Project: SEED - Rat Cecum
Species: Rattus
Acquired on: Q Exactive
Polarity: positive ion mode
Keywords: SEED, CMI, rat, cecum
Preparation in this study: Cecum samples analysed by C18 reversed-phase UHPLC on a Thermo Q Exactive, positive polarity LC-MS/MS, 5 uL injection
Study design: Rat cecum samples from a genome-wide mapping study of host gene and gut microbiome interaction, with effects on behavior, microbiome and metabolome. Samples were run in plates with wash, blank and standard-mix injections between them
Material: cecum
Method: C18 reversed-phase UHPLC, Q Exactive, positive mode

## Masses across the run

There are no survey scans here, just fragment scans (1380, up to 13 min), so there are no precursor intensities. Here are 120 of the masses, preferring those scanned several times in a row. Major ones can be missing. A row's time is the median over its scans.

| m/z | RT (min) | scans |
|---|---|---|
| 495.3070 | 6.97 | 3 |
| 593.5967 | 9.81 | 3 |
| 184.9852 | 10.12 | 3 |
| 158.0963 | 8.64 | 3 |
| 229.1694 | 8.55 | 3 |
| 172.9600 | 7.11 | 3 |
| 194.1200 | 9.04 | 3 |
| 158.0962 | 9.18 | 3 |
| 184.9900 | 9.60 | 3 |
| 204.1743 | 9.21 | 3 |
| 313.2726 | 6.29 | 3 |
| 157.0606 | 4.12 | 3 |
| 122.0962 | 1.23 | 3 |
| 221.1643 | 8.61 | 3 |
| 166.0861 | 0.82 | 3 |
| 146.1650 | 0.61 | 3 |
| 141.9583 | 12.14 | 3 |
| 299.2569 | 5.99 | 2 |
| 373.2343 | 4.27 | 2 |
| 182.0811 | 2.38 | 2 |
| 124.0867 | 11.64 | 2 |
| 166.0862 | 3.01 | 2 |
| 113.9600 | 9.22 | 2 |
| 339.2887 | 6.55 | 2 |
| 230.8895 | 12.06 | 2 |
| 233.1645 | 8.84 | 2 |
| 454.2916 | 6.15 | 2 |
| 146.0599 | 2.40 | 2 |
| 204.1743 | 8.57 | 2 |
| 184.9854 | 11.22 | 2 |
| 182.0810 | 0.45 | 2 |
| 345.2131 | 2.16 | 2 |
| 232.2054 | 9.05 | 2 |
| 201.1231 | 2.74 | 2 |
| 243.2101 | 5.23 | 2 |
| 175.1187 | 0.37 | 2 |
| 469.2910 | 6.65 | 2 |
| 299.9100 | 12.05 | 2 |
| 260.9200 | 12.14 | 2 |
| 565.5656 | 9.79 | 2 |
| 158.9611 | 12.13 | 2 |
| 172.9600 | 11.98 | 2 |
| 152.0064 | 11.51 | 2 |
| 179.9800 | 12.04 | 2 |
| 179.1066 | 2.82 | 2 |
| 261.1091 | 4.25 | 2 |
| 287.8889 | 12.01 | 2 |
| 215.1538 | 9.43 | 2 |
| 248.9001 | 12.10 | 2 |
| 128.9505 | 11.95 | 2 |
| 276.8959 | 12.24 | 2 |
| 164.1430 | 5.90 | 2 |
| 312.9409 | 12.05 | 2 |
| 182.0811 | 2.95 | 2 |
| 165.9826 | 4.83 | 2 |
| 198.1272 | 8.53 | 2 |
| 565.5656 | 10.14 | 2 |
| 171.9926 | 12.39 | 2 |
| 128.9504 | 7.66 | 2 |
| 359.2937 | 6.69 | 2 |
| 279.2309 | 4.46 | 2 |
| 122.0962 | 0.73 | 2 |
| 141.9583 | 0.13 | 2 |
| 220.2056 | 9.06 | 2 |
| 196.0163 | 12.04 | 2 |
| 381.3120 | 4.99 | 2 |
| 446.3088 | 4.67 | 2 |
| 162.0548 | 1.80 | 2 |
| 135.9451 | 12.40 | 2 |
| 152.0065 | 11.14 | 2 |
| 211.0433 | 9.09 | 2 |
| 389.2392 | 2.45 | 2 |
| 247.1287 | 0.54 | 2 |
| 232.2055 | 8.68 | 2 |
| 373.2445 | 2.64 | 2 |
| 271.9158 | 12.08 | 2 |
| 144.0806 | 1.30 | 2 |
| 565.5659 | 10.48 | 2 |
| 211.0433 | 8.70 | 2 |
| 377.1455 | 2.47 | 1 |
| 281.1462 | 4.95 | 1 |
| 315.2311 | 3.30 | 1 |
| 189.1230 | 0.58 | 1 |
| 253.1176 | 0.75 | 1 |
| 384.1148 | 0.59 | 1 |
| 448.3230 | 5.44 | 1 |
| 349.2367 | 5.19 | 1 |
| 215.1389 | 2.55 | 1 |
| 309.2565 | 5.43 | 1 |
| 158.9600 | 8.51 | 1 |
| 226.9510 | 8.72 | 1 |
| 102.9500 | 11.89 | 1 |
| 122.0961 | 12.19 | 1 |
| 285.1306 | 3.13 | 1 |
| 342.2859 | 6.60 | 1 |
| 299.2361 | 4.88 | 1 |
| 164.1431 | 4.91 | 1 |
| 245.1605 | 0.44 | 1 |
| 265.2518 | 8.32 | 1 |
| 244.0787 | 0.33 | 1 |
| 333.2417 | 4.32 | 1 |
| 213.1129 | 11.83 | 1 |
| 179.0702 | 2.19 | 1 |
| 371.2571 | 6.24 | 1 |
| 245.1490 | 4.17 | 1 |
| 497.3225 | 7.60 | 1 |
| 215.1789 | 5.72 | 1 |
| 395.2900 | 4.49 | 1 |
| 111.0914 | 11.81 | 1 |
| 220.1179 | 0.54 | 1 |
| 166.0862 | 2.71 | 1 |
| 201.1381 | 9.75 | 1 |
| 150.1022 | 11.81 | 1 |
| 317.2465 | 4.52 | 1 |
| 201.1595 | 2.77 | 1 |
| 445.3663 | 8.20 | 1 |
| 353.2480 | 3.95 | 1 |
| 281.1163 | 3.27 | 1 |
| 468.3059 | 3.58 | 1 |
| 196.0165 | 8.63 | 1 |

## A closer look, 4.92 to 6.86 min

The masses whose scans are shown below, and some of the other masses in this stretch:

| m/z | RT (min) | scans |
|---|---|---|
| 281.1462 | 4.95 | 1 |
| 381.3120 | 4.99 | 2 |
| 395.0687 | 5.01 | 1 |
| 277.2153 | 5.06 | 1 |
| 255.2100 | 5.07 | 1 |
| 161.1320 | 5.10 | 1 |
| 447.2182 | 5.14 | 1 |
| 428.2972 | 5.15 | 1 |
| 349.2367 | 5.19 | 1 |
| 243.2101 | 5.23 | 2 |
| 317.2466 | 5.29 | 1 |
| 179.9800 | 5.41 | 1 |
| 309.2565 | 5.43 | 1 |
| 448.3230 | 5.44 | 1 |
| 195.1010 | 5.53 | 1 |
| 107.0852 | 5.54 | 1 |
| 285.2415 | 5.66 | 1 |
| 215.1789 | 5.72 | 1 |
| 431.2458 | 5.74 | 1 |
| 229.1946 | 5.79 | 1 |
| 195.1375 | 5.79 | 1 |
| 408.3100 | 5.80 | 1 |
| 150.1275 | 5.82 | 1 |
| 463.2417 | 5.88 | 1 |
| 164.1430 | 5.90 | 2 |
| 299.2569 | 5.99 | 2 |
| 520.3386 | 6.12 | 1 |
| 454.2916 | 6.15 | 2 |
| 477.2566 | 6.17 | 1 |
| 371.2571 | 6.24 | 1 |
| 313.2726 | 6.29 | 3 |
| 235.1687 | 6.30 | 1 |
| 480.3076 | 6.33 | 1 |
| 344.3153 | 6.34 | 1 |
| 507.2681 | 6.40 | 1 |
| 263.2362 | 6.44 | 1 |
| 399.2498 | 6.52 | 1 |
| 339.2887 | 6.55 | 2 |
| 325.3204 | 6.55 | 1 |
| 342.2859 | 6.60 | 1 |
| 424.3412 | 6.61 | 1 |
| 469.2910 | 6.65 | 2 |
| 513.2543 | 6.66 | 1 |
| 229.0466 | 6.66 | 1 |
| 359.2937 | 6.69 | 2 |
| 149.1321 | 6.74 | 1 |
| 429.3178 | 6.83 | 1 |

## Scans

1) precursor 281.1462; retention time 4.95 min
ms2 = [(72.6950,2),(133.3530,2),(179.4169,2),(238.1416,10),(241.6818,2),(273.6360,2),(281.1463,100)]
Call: Ion C12H22N2NaO4+, likely [M+Na]+ of C12H22N2O4; structure open. A better scan would help confirm this. Estimated probability 0.71.
Peak formulas, by exact mass:
- 238.1416 C11H21NNaO3+ loss of HNCO
- 281.1463 precursor
Chance of each structure for C12H22N2O4 [M+Na]+:
- Lorbamate, CCCC(C)(COC(N)=O)COC(=O)NC1CC1: 0.26
- something else: 0.74

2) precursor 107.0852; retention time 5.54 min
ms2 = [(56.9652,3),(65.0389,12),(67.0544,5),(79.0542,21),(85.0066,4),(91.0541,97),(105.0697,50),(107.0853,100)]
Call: The ion is C8H11+. Estimated probability 1.00.
Peak formulas, by exact mass:
- 65.0389 C5H5+ loss of C3H6
- 67.0544 C5H7+ loss of C3H4
- 79.0542 C6H7+ loss of C2H4
- 91.0541 C7H7+ loss of CH4
- 107.0853 precursor

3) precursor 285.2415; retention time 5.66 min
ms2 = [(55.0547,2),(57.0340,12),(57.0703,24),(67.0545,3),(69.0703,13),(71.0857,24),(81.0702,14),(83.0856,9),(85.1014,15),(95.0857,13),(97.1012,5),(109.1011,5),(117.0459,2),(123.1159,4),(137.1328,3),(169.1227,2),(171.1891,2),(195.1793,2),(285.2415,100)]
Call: The ion is C17H33O3+. Estimated probability 1.00. Likely class: Glycerolipids.
Peak formulas, by exact mass:
- 55.0547 C4H7+
- 57.0340 C3H5O+
- 57.0703 C4H9+
- 67.0545 C5H7+
- 69.0703 C5H9+
- 71.0857 C5H11+
- 81.0702 C6H9+
- 83.0856 C6H11+
- 85.1014 C6H13+
- 95.0857 C7H11+
- 97.1012 C7H13+
- 109.1011 C8H13+
- 123.1159 C9H15+
- 137.1328 C10H17+
- 169.1227 C10H17O2+
- 285.2415 precursor

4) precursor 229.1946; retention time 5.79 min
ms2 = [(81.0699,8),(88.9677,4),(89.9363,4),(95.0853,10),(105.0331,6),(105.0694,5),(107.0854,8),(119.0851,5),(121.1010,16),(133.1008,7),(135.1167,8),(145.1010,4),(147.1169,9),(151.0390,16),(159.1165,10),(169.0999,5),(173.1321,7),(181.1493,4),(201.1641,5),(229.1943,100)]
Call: The ion is C17H25+. Estimated probability 1.00.
Peak formulas, by exact mass:
- 81.0699 C6H9+
- 95.0853 C7H11+
- 105.0694 C8H9+
- 107.0854 C8H11+
- 119.0851 C9H11+
- 121.1010 C9H13+
- 133.1008 C10H13+ loss of C7H12
- 135.1167 C10H15+ loss of C7H10
- 145.1010 C11H13+ loss of C6H12
- 147.1169 C11H15+ loss of C6H10
- 159.1165 C12H15+ loss of C5H10
- 173.1321 C13H17+ loss of C4H8
- 201.1641 C15H21+ loss of C2H4
- 229.1943 precursor

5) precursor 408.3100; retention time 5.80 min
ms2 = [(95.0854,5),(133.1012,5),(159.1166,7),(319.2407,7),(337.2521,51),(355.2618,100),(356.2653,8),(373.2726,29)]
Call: The ion is C24H42NO4+. Estimated probability 1.00. Likely class: Steroids and steroid derivatives.
Peak formulas, by exact mass:
- 95.0854 C7H11+
- 133.1012 C10H13+
- 159.1166 C12H15+
- 319.2407 C24H31+
- 337.2521 C24H33O+
- 355.2618 C24H35O2+ loss of 2 H2O + NH3
- 373.2726 C24H37O3+ loss of H2O + NH3

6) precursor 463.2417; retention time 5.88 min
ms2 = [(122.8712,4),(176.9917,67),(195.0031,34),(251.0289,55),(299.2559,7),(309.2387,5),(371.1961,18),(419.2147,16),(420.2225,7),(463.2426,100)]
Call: A weak lead: LPG O-14:1, C20H41O8P, [M+Na]+. Estimated probability 0.60.
Peak formulas, by exact mass:
- 176.9917 C3H7NaO5P+
- 195.0031 C3H9NaO6P+
- 251.0289 C6H13NaO7P+
- 309.2387 C17H34NaO3+
- 419.2147 C18H37NaO7P+ loss of C2H4O
- 463.2426 precursor

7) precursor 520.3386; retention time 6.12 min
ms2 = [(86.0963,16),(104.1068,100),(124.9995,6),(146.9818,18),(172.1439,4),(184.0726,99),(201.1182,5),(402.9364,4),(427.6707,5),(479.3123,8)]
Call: Ion C26H51NO7P+, likely [M+H]+ of C26H50NO7P; structure open. Estimated probability 0.84. Likely class: Glycerophospholipids.
Peak formulas, by exact mass:
- 86.0963 C5H12N+
- 104.1068 C5H14NO+
- 124.9995 C2H6O4P+
- 184.0726 C5H15NO4P+
- 479.3123 C24H48O7P+ loss of C2H3N

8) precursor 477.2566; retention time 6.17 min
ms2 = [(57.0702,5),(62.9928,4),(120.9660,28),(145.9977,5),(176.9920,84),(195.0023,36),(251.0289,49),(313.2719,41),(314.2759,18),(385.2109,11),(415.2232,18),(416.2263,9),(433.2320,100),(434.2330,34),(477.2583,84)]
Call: A weak lead: LPG O-15:1, C21H43O8P, [M+Na]+. A better scan would help confirm this. Estimated probability 0.53.
Peak formulas, by exact mass:
- 57.0702 C4H9+
- 176.9920 C3H7NaO5P+
- 195.0023 C3H9NaO6P+
- 251.0289 C6H13NaO7P+
- 313.2719 C19H37O3+
- 385.2109 C18H35NaO5P+ loss of C3H8O3
- 433.2320 C19H39NaO7P+ loss of C2H4O
- 477.2583 precursor

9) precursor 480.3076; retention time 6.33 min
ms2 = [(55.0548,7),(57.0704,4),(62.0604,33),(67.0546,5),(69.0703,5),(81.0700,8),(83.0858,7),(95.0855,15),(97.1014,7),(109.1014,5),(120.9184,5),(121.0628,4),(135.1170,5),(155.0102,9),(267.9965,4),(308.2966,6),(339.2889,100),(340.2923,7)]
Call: lysophosphatidylethanolamine; LPE 18:1; C23H46NO7P; [M+H]+.
Peak formulas, by exact mass:
- 55.0548 C4H7+
- 62.0604 C2H8NO+
- 67.0546 C5H7+
- 69.0703 C5H9+
- 81.0700 C6H9+
- 83.0858 C6H11+
- 95.0855 C7H11+
- 97.1014 C7H13+
- 109.1014 C8H13+
- 135.1170 C10H15+
- 155.0102 C3H8O5P+
- 339.2889 C21H39O3+

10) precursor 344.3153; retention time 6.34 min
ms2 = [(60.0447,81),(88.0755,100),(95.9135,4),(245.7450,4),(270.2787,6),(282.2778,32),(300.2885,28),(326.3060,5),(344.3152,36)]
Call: The ion is C20H42NO3+. Estimated probability 0.98.
Peak formulas, by exact mass:
- 60.0447 C2H6NO+
- 88.0755 C4H10NO+
- 270.2787 C17H36NO+ loss of C3H6O2
- 282.2778 C18H36NO+ loss of C2H6O2
- 300.2885 C18H38NO2+ loss of C2H4O
- 326.3060 C20H40NO2+ loss of H2O
- 344.3152 precursor
Chance of each structure for C20H41NO3 [M+H]+:
- 4-(hydroxymethyl)-2-methyl-6-tetradecyl-1,3-oxazinan-5-ol, CCCCCCCCCCCCCCC1OC(C)NC(CO)C1O: 0.39
- something else: 0.61

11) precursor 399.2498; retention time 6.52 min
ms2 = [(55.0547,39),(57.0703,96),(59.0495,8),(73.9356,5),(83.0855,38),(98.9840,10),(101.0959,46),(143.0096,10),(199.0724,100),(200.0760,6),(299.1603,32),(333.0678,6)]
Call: The ion is C18H40O7P+. Estimated probability 1.00. Likely class: Organic phosphoric acids and derivatives.
Peak formulas, by exact mass:
- 55.0547 C4H7+
- 57.0703 C4H9+
- 59.0495 C3H7O+
- 83.0855 C6H11+
- 98.9840 H4O4P+
- 101.0959 C6H13O+
- 143.0096 C2H8O5P+
- 199.0724 C6H16O5P+
- 299.1603 C12H28O6P+

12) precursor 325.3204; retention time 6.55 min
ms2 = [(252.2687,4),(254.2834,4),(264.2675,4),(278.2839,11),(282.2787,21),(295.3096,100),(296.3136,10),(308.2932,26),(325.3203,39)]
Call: The ion is C20H41N2O+. Estimated probability 0.99.
Peak formulas, by exact mass:
- 252.2687 C17H34N+ loss of C3H7NO
- 254.2834 C17H36N+ loss of C3H5NO
- 278.2839 C19H36N+ loss of CH5NO
- 282.2787 C18H36NO+ loss of C2H5N
- 295.3096 C19H39N2+ loss of CH2O
- 308.2932 C20H38NO+ loss of NH3
- 325.3203 precursor

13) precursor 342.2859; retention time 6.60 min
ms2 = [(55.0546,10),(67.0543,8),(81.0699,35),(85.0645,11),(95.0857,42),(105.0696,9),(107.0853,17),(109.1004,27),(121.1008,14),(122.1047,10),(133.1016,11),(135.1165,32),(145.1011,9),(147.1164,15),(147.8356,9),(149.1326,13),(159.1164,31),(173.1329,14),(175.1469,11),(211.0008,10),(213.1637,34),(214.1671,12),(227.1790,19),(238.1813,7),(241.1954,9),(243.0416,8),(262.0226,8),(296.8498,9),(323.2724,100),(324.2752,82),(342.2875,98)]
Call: Ion formula probably C24H37O+. The selected precursor is its M+1 isotope peak. Estimated probability 0.75.

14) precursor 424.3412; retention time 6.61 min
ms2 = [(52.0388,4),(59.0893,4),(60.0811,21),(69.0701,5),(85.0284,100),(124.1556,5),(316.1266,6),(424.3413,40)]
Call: The ion is C25H46NO4+. Estimated probability 1.00. Likely class: Fatty Acyls.
Peak formulas, by exact mass:
- 60.0811 C3H10N+
- 69.0701 C5H9+
- 85.0284 C4H5O2+
- 424.3413 precursor

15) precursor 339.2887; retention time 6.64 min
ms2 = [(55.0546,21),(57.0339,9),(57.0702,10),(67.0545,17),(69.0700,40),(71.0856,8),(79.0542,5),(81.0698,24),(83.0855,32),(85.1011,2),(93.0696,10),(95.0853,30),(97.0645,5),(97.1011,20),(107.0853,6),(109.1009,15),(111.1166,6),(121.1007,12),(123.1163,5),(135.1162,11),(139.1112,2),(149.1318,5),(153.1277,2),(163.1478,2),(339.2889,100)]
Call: The ion is C21H39O3+. Estimated probability 1.00. Likely class: Glycerolipids.
Peak formulas, by exact mass:
- 55.0546 C4H7+
- 57.0339 C3H5O+
- 57.0702 C4H9+
- 67.0545 C5H7+
- 69.0700 C5H9+
- 71.0856 C5H11+
- 79.0542 C6H7+
- 81.0698 C6H9+
- 83.0855 C6H11+
- 85.1011 C6H13+
- 93.0696 C7H9+
- 95.0853 C7H11+
- 97.0645 C6H9O+
- 97.1011 C7H13+
- 107.0853 C8H11+
- 109.1009 C8H13+
- 111.1166 C8H15+
- 121.1007 C9H13+
- 123.1163 C9H15+
- 135.1162 C10H15+
- 149.1318 C11H17+
- 163.1478 C12H19+
- 339.2889 precursor

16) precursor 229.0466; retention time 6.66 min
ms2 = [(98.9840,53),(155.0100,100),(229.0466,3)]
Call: Ion C6H14O7P+, likely [M+H]+ of C6H13O7P; structure open. Estimated probability 0.79.
Peak formulas, by exact mass:
- 98.9840 H4O4P+
- 155.0100 C3H8O5P+ loss of C3H6O2
- 229.0466 precursor
Chance of each structure for C6H13O7P [M+H]+:
- O=P1(OC(CO)CO)OCC(O)CO1: 0.22
- O=P1(OCC(O)CO)OCC(O)CO1: 0.07
- something else: 0.71

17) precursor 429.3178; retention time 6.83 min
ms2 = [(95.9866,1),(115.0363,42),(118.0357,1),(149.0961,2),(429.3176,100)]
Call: The ion is C22H46NaO6+. Estimated probability 0.90.
Peak formulas, by exact mass:
- 115.0363 C3H8NaO3+
- 149.0961 C10H13O+
- 429.3176 precursor

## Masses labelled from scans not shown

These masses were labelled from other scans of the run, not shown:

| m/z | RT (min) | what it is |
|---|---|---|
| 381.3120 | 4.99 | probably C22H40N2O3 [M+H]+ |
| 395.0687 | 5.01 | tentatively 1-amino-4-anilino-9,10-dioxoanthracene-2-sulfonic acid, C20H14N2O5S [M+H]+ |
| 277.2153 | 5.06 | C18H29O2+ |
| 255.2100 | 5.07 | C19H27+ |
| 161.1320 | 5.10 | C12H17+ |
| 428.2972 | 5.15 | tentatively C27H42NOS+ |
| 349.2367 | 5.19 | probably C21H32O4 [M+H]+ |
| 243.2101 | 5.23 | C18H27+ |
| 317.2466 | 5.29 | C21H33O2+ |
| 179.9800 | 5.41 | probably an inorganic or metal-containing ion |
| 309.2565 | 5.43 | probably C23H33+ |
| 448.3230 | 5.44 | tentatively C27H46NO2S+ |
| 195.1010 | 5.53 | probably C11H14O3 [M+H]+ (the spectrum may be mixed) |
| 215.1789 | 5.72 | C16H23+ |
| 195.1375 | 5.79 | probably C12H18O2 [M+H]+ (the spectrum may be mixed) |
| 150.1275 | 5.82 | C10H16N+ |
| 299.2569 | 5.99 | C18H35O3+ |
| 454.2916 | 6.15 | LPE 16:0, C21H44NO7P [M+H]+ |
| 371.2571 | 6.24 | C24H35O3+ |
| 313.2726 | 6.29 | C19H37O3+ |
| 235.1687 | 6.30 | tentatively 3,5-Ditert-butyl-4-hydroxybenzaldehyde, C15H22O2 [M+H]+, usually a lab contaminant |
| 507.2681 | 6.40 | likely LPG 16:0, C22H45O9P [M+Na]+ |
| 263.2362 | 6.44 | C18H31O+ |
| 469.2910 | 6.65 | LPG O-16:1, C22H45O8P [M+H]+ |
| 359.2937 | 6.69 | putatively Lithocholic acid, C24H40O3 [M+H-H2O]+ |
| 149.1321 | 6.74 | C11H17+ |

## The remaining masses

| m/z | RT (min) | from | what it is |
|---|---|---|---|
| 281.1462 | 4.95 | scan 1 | probably C12H22N2O4 [M+Na]+ |
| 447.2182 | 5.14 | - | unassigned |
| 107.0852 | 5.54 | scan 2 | C8H11+ |
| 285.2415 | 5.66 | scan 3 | C17H33O3+ |
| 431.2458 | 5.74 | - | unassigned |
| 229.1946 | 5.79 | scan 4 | C17H25+ |
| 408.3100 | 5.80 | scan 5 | C24H42NO4+ |
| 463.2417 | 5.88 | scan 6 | tentatively LPG O-14:1, C20H41O8P [M+Na]+ |
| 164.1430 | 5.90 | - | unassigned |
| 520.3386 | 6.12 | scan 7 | probably C26H50NO7P [M+H]+ |
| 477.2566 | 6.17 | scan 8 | tentatively LPG O-15:1, C21H43O8P [M+Na]+ |
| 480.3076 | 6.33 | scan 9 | LPE 18:1, C23H46NO7P [M+H]+ |
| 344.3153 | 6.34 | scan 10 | C20H42NO3+ |
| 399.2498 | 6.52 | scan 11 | C18H40O7P+ |
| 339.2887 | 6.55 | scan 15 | C21H39O3+ |
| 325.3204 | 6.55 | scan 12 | C20H41N2O+ |
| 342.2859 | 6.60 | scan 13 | perhaps an isotope peak of C24H37O+ |
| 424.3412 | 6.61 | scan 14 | C25H46NO4+ |
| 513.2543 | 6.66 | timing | probably [M+2Na-H]+ of the molecule that gives 469.2910 (LPG O-16:1) |
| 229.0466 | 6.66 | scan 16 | probably C6H13O7P [M+H]+ |
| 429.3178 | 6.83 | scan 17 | C22H46NaO6+ |

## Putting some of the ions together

- At 6.65 min, 2 masses probably come from one molecule, LPG O-16:1 (C22H45O8P): 469.2910 [M+H]+ and 513.2543 [M+2Na-H]+.